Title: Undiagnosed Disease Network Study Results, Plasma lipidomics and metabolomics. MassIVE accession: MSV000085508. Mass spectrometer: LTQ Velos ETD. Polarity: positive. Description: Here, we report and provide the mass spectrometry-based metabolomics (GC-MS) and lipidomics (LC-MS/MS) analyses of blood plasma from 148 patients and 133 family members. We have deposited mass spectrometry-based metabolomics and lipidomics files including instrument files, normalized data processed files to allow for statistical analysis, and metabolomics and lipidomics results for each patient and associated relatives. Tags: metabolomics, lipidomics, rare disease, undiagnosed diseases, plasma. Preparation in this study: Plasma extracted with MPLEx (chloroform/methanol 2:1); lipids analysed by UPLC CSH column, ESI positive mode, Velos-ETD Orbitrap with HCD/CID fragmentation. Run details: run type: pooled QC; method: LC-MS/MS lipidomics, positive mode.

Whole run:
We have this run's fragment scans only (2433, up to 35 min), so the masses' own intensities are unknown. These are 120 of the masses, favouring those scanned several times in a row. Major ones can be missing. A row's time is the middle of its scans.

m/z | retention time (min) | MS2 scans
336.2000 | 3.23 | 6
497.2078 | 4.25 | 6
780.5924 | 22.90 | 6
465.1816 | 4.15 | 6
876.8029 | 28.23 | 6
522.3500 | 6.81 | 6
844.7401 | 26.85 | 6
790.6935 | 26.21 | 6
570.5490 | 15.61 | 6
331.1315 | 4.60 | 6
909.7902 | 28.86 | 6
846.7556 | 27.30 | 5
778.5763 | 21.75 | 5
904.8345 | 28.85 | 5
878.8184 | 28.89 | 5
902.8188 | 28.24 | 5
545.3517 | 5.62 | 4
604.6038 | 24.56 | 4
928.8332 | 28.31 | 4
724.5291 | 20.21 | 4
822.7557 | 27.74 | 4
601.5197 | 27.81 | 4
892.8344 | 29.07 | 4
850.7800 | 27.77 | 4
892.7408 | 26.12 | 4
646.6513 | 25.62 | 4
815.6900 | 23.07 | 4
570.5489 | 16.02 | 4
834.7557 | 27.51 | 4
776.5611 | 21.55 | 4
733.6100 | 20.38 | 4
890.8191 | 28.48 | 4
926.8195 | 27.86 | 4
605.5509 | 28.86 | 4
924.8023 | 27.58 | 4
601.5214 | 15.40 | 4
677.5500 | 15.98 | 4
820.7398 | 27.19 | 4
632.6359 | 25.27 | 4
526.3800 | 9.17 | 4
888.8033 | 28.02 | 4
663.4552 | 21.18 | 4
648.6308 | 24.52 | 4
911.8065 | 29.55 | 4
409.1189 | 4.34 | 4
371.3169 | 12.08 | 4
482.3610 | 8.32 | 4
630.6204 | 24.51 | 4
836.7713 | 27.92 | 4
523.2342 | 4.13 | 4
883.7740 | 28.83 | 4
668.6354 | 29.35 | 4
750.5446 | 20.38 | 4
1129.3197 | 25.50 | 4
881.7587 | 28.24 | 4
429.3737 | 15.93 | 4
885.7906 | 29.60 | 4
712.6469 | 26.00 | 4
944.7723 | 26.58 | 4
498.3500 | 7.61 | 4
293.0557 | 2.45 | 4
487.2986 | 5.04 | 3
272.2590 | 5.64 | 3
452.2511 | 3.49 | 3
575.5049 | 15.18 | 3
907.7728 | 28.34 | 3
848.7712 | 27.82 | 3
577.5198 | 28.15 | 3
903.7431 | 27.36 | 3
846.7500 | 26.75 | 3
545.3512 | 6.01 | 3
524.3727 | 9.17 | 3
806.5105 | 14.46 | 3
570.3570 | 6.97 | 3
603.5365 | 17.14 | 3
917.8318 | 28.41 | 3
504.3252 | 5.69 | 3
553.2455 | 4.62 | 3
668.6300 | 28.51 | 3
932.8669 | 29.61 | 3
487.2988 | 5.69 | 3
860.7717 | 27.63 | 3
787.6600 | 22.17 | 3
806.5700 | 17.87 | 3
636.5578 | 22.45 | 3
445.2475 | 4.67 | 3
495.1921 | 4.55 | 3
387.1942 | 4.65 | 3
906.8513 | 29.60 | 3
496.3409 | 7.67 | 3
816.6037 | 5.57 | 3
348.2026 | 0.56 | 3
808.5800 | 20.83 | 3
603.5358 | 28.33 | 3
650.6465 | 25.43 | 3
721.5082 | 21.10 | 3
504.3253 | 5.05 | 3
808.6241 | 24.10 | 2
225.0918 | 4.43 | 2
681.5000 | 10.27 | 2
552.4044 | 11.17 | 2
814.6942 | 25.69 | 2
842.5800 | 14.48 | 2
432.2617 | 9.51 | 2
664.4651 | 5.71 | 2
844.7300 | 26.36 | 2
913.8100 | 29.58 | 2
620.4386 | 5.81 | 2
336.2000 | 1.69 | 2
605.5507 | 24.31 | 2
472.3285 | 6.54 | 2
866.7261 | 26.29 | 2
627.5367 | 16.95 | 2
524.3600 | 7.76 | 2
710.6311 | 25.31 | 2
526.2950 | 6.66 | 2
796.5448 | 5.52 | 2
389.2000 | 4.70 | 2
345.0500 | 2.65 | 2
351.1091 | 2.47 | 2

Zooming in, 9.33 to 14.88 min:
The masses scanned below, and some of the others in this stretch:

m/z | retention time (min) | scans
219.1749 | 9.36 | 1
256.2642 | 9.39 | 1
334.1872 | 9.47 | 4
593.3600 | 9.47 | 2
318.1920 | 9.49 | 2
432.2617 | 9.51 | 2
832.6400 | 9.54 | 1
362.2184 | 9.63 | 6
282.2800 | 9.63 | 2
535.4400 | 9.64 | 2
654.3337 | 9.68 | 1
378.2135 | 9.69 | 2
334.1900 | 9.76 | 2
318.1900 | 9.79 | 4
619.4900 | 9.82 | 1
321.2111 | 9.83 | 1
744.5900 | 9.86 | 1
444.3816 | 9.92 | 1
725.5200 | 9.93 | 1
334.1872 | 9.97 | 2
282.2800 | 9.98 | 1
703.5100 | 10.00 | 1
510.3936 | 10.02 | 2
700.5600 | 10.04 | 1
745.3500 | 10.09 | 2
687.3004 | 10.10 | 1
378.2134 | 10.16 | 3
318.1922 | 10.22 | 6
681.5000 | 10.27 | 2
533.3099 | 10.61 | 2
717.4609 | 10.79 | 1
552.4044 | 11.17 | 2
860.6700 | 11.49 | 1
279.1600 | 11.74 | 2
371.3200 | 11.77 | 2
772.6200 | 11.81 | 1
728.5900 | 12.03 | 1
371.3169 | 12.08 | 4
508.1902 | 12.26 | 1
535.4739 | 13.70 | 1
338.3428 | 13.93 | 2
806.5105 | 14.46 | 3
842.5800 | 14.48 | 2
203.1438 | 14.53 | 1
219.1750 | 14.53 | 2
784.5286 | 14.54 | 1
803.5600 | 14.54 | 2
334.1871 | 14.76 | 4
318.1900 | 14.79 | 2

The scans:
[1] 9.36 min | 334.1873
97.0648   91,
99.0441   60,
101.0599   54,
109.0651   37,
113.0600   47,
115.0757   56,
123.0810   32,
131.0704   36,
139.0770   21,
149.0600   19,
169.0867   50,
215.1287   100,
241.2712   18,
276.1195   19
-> Ion formula probably C15H28NO7+. The call may need more than this one scan. Estimated probability 0.79.
Assigned peaks: 215.1287: C11H19O4+; 169.0867: C9H13O3+; 149.0600: C9H9O2+; 131.0704: C6H11O3+; 123.0810: C8H11O+; 115.0757: C6H11O2+; 113.0600: C6H9O2+; 109.0651: C7H9O+; 101.0599: C5H9O2+; 99.0441: C5H7O2+; 97.0648: C6H9O+

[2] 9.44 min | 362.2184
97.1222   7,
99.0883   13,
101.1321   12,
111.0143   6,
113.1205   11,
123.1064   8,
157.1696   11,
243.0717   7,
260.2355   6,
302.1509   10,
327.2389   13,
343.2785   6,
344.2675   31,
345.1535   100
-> Ion formula C17H32NO7+; adduct and structure open. A better scan would help confirm this.

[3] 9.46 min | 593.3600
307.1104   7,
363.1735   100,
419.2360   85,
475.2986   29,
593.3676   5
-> Formula candidates: C33H54O7P+, score 0.29. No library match.

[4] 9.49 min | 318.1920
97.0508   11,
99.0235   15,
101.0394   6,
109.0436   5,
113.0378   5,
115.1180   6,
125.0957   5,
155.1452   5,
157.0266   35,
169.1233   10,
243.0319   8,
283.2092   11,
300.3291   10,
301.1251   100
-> Ion formula C15H28NO6+; adduct and structure open. A better scan would help confirm this. Much of the strong signal is not assigned to this ion.

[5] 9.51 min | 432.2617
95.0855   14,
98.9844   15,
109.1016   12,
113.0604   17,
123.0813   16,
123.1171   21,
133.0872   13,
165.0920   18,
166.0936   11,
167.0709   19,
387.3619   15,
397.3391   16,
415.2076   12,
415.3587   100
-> By mass alone: 133.0872 C6H13O3+, 123.1171 C9H15+, 123.0813 C8H11O+, 113.0604 C6H9O2+, 109.1016 C8H13+, 95.0855 C7H11+. Formula: undetermined. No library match.

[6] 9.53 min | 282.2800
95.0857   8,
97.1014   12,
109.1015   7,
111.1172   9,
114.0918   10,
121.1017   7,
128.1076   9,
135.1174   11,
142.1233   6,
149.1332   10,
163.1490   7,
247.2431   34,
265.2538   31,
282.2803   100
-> A weak lead: FA 18:1 amide, C18H35NO, [M+H]+. Estimated probability 0.53.
Assigned peaks: 282.2803: C18H36NO+ (precursor); 265.2538: C18H33O+ (NH3 lost); 247.2431: C18H31+ (H2O + NH3 lost); 149.1332: C11H17+; 142.1233: C8H16NO+; 135.1174: C10H15+; 128.1076: C7H14NO+; 121.1017: C9H13+; 114.0918: C6H12NO+; 111.1172: C8H15+; 109.1015: C8H13+; 97.1014: C7H13+; 95.0857: C7H11+

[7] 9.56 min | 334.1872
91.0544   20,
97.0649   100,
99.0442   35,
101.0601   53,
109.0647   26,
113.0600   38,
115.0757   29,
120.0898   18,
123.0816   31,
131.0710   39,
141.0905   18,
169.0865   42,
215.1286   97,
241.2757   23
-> Ion formula probably C15H28NO7+. The call may need more than this one scan. Estimated probability 0.81.
Assigned peaks: 215.1286: C11H19O4+; 169.0865: C9H13O3+; 131.0710: C6H11O3+; 123.0816: C8H11O+; 115.0757: C6H11O2+; 113.0600: C6H9O2+; 109.0647: C7H9O+; 101.0601: C5H9O2+; 99.0442: C5H7O2+; 97.0649: C6H9O+; 91.0544: C7H7+

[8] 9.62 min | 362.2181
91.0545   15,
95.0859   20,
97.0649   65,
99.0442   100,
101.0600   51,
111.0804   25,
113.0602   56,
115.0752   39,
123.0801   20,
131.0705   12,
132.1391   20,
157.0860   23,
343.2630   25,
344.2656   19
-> Likely formula C17H28O7 ([M+NH4]+, ion C17H32NO7+). Estimated probability 0.77.
Assigned peaks: 157.0860: C8H13O3+; 131.0705: C6H11O3+; 123.0801: C8H11O+; 115.0752: C6H11O2+; 113.0602: C6H9O2+; 111.0804: C7H11O+; 101.0600: C5H9O2+; 99.0442: C5H7O2+; 97.0649: C6H9O+; 95.0859: C7H11+; 91.0545: C7H7+

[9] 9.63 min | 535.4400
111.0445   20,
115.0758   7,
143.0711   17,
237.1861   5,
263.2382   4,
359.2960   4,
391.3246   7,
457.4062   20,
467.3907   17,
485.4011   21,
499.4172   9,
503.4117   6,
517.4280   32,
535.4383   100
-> Ion formula probably C33H59O5+. Estimated probability 0.75.
Assigned peaks: 535.4383: C33H59O5+ (precursor); 517.4280: C33H57O4+ (H2O lost); 503.4117: C32H55O4+ (CH4O lost); 499.4172: C33H55O3+ (2 H2O lost); 485.4011: C32H53O3+; 467.3907: C32H51O2+; 457.4062: C31H53O2+ (C2H6O3 lost); 359.2960: C24H39O2+; 263.2382: C18H31O+; 237.1861: C15H25O2+; 143.0711: C7H11O3+; 115.0758: C6H11O2+; 111.0445: C6H7O2+

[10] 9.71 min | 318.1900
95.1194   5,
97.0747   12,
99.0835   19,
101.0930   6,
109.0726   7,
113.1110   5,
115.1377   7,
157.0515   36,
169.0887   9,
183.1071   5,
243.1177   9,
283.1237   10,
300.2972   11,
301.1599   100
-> Ion formula probably C15H28NO6+. A better scan would help confirm this.

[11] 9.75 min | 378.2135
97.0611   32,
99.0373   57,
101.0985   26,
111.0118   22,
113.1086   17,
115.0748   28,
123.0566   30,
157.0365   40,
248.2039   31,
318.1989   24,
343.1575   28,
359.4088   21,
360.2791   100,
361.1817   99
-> Ion formula probably C17H32NO8+. A better scan would help confirm this.

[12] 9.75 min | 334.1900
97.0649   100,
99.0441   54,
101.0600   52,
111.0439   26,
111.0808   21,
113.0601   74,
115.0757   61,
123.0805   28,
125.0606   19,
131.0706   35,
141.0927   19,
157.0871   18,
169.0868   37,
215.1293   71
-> By mass alone: 157.0871 C8H13O3+, 125.0606 C7H9O2+, 113.0601 C6H9O2+, 111.0808 C7H11O+. Formula: undetermined. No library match.

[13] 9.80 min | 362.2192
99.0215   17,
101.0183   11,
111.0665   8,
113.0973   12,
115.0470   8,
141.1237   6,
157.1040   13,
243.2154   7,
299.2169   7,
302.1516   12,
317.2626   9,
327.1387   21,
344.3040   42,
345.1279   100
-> Ion formula C17H32NO7+; adduct and structure open. A better scan would help confirm this.

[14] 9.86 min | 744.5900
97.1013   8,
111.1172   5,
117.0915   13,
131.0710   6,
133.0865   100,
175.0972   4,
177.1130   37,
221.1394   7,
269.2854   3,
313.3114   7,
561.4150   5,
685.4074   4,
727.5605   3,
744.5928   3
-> Tentatively CCCCCCCCCCCCCCCCOCCOCCOCCOCCOCCOCCOCCOCCOCCOCCOCCO or a related isomer (C38H78O12, [M+NH4]+). Estimated probability 0.64.
Assigned peaks: 744.5928: C38H82NO12+ (precursor); 313.3114: C20H41O2+; 221.1394: C10H21O5+; 177.1130: C8H17O4+; 133.0865: C6H13O3+; 131.0710: C6H11O3+; 117.0915: C6H13O2+; 111.1172: C8H15+; 97.1013: C7H13+

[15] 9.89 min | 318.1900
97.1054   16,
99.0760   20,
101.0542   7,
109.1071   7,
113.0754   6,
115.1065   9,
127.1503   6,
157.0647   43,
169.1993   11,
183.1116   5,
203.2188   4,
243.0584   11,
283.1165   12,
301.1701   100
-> Ion formula C15H28NO6+; adduct and structure open. A better scan would help confirm this. Much of the strong signal is not assigned to this ion.

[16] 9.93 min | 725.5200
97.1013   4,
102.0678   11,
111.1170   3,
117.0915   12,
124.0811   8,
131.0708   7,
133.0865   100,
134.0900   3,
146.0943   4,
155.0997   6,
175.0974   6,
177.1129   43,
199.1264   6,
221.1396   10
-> By mass alone: 133.0865 C6H13O3+, 131.0708 C6H11O3+, 117.0915 C6H13O2+. Possible markers: 133.0865 (polyethylene glycol unit). Formula: undetermined. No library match.

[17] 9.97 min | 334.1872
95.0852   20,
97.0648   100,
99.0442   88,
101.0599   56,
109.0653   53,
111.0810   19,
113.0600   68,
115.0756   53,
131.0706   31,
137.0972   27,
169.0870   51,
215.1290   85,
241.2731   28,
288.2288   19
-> Ion formula probably C15H28NO7+. The call may need more than this one scan. Estimated probability 0.82.
Assigned peaks: 215.1290: C11H19O4+; 169.0870: C9H13O3+; 137.0972: C9H13O+; 131.0706: C6H11O3+; 115.0756: C6H11O2+; 113.0600: C6H9O2+; 111.0810: C7H11O+; 109.0653: C7H9O+; 101.0599: C5H9O2+; 99.0442: C5H7O2+; 97.0648: C6H9O+; 95.0852: C7H11+

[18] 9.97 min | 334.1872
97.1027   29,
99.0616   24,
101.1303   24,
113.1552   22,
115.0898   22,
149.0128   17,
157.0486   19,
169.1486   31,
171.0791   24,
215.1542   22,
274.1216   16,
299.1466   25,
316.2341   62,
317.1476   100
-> Formula: undetermined. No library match.

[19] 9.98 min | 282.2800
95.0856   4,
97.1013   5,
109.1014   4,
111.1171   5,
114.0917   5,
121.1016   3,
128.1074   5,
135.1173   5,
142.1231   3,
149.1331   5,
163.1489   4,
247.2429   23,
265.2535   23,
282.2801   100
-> A weak lead: FA 18:1 amide, C18H35NO, [M+H]+. Estimated probability 0.58.
Assigned peaks: 282.2801: C18H36NO+ (precursor); 265.2535: C18H33O+ (NH3 lost); 247.2429: C18H31+ (H2O + NH3 lost); 149.1331: C11H17+; 142.1231: C8H16NO+; 135.1173: C10H15+; 128.1074: C7H14NO+; 121.1016: C9H13+; 114.0917: C6H12NO+; 111.1171: C8H15+; 109.1014: C8H13+; 97.1013: C7H13+; 95.0856: C7H11+

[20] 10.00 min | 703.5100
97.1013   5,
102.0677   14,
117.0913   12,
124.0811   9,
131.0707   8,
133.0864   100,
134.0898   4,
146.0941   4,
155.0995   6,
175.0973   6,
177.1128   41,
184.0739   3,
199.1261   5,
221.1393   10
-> By mass alone: 133.0864 C6H13O3+, 131.0707 C6H11O3+, 117.0913 C6H13O2+. Possible markers: 133.0864 (polyethylene glycol unit). Formula: undetermined. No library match.

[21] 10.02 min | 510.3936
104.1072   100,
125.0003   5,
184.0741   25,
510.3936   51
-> Likely the lipid LPC O-18:0 (C26H56NO6P, [M+H]+). Estimated probability 0.76.
Assigned peaks: 510.3936: C26H57NO6P+ (precursor); 184.0741: C5H15NO4P+; 125.0003: C2H6O4P+; 104.1072: C5H14NO+

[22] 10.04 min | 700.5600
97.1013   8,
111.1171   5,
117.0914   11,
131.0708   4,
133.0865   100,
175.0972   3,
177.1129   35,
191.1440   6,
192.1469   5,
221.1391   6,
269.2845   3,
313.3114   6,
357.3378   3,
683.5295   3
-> Likely formula C36H74O11 ([M+NH4]+, ion C36H78NO11+). Estimated probability 0.99. Likely class: Organooxygen compounds.
Possible structures for C36H74O11 [M+NH4]+ (probability): 50% CCCCCCCCCCCCCCCCOCCOCCOCCOCCOCCOCCOCCOCCOCCOCCO; 50% not listed
Assigned peaks: 313.3114: C20H41O2+; 221.1391: C10H21O5+; 191.1440: C13H19O+; 177.1129: C8H17O4+; 133.0865: C6H13O3+; 131.0708: C6H11O3+; 117.0914: C6H13O2+; 111.1171: C8H15+; 97.1013: C7H13+

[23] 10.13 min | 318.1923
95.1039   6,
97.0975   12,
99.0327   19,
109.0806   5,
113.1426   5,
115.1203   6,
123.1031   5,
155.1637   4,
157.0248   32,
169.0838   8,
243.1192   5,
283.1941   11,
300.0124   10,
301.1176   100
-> Ion formula C15H28NO6+; adduct and structure open. A better scan would help confirm this. Much of the strong signal is not assigned to this ion.

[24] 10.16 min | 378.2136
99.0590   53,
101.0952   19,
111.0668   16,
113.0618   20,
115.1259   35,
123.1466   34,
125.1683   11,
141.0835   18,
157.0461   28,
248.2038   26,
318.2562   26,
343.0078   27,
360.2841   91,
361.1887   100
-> Neutral losses: NH3 to 361.1887. By mass alone: 111.0668 C4H7N4+. Formula: undetermined. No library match.

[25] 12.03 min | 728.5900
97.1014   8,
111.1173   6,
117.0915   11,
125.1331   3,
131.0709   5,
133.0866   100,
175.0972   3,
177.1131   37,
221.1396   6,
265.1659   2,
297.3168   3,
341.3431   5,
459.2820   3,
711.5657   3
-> Tentatively CCCCCCCCCCCCCCCCCCOCCOCCOCCOCCOCCOCCOCCOCCOCCOCCO or a related isomer (C38H78O11, [M+NH4]+). Estimated probability 0.62.
Assigned peaks: 341.3431: C22H45O2+; 131.0709: C6H11O3+; 117.0915: C6H13O2+; 111.1173: C8H15+; 97.1014: C7H13+

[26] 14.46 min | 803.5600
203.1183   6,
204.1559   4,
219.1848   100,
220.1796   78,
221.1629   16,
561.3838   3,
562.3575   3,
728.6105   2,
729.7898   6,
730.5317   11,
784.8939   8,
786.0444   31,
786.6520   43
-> Ion formula probably C48H73N4O6+. The selected precursor is its M+2 isotope peak.

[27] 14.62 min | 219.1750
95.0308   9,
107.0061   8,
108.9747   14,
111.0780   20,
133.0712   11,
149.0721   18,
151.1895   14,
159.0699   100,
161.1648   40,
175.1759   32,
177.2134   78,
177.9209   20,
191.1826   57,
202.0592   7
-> Ion formula probably C15H23O+. A better scan would help confirm this. Much of the strong signal is not assigned to this ion.

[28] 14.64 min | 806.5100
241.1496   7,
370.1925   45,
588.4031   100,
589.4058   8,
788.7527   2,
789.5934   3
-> Likely formula C48H69N3O6 ([M+Na]+, ion C48H69N3NaO6+). A better scan would help confirm this. Estimated probability 0.75.
Assigned peaks: 370.1925: C24H24N3O+

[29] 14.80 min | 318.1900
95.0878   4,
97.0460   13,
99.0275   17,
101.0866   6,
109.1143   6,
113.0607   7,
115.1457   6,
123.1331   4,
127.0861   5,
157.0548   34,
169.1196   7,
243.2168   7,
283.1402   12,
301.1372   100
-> Ion formula C15H28NO6+; adduct and structure open. A better scan would help confirm this. Much of the strong signal is not assigned to this ion.

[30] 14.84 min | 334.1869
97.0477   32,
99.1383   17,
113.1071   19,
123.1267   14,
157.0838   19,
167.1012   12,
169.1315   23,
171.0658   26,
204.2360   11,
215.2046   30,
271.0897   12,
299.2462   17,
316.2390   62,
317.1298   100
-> By mass alone: 113.1071 C6H13N2+. Formula: undetermined. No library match.

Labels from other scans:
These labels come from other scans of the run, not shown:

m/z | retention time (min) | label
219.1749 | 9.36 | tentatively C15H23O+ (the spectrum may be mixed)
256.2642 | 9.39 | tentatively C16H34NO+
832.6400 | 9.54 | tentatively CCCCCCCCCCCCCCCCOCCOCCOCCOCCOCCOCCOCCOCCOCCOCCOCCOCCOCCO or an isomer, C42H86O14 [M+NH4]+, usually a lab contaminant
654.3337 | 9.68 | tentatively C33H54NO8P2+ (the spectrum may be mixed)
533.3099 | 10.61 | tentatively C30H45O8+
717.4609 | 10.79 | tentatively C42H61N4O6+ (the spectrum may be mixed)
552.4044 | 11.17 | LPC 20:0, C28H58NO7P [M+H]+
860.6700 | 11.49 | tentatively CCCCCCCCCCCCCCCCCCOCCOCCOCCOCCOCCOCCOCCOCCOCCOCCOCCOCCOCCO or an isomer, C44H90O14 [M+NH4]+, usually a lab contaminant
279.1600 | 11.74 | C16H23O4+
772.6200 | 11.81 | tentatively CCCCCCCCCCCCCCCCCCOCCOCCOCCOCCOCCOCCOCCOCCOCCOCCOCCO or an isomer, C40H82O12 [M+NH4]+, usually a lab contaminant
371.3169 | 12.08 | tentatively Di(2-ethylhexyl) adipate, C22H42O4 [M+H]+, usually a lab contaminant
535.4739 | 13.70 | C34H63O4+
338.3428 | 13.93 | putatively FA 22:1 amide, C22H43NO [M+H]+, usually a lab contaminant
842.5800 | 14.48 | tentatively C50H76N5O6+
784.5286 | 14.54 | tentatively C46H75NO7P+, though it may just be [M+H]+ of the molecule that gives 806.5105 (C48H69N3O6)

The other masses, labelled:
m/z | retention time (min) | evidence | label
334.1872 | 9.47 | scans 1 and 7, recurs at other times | tentatively C15H28NO7+ (perhaps background, or a peak's tail)
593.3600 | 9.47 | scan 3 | unknown
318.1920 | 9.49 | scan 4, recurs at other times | probably C15H28NO6+ (the spectrum may be mixed) (perhaps background, or a peak's tail)
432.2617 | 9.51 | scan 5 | unknown
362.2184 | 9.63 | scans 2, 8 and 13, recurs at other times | probably C17H28O7 [M+NH4]+ (perhaps background, or a peak's tail)
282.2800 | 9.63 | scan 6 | tentatively FA 18:1 amide, C18H35NO [M+H]+, usually a lab contaminant
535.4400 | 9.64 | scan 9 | tentatively C33H59O5+
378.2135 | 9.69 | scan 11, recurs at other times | tentatively C17H32NO8+ (perhaps background, or a peak's tail)
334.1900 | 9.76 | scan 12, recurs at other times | unknown (perhaps background, or a peak's tail)
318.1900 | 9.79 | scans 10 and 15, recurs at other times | tentatively C15H28NO6+ (perhaps background, or a peak's tail)
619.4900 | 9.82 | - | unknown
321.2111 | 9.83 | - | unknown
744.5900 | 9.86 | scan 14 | tentatively CCCCCCCCCCCCCCCCOCCOCCOCCOCCOCCOCCOCCOCCOCCOCCOCCO or an isomer, C38H78O12 [M+NH4]+, usually a lab contaminant
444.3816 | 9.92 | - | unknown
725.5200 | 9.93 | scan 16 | unknown
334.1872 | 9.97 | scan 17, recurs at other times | tentatively C15H28NO7+ (perhaps background, or a peak's tail)
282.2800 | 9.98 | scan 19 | tentatively FA 18:1 amide, C18H35NO [M+H]+, usually a lab contaminant
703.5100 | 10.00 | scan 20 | unknown
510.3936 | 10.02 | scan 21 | likely LPC O-18:0, C26H56NO6P [M+H]+
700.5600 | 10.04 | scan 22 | probably C36H74O11 [M+NH4]+
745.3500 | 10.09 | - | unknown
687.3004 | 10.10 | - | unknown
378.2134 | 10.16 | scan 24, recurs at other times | unknown (perhaps background, or a peak's tail)
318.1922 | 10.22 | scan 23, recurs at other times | probably C15H28NO6+ (the spectrum may be mixed) (perhaps background, or a peak's tail)
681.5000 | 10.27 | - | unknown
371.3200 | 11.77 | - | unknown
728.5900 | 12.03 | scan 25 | tentatively CCCCCCCCCCCCCCCCCCOCCOCCOCCOCCOCCOCCOCCOCCOCCOCCO or an isomer, C38H78O11 [M+NH4]+, usually a lab contaminant
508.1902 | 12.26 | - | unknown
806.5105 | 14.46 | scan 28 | probably C48H69N3O6 [M+Na]+
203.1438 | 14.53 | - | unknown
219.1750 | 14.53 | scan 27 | tentatively C15H23O+ (the spectrum may be mixed)
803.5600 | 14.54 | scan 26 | perhaps an isotope peak of C48H73N4O6+
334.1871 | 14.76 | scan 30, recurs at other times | unknown (perhaps background, or a peak's tail)
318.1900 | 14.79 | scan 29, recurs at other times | probably C15H28NO6+ (the spectrum may be mixed) (perhaps background, or a peak's tail)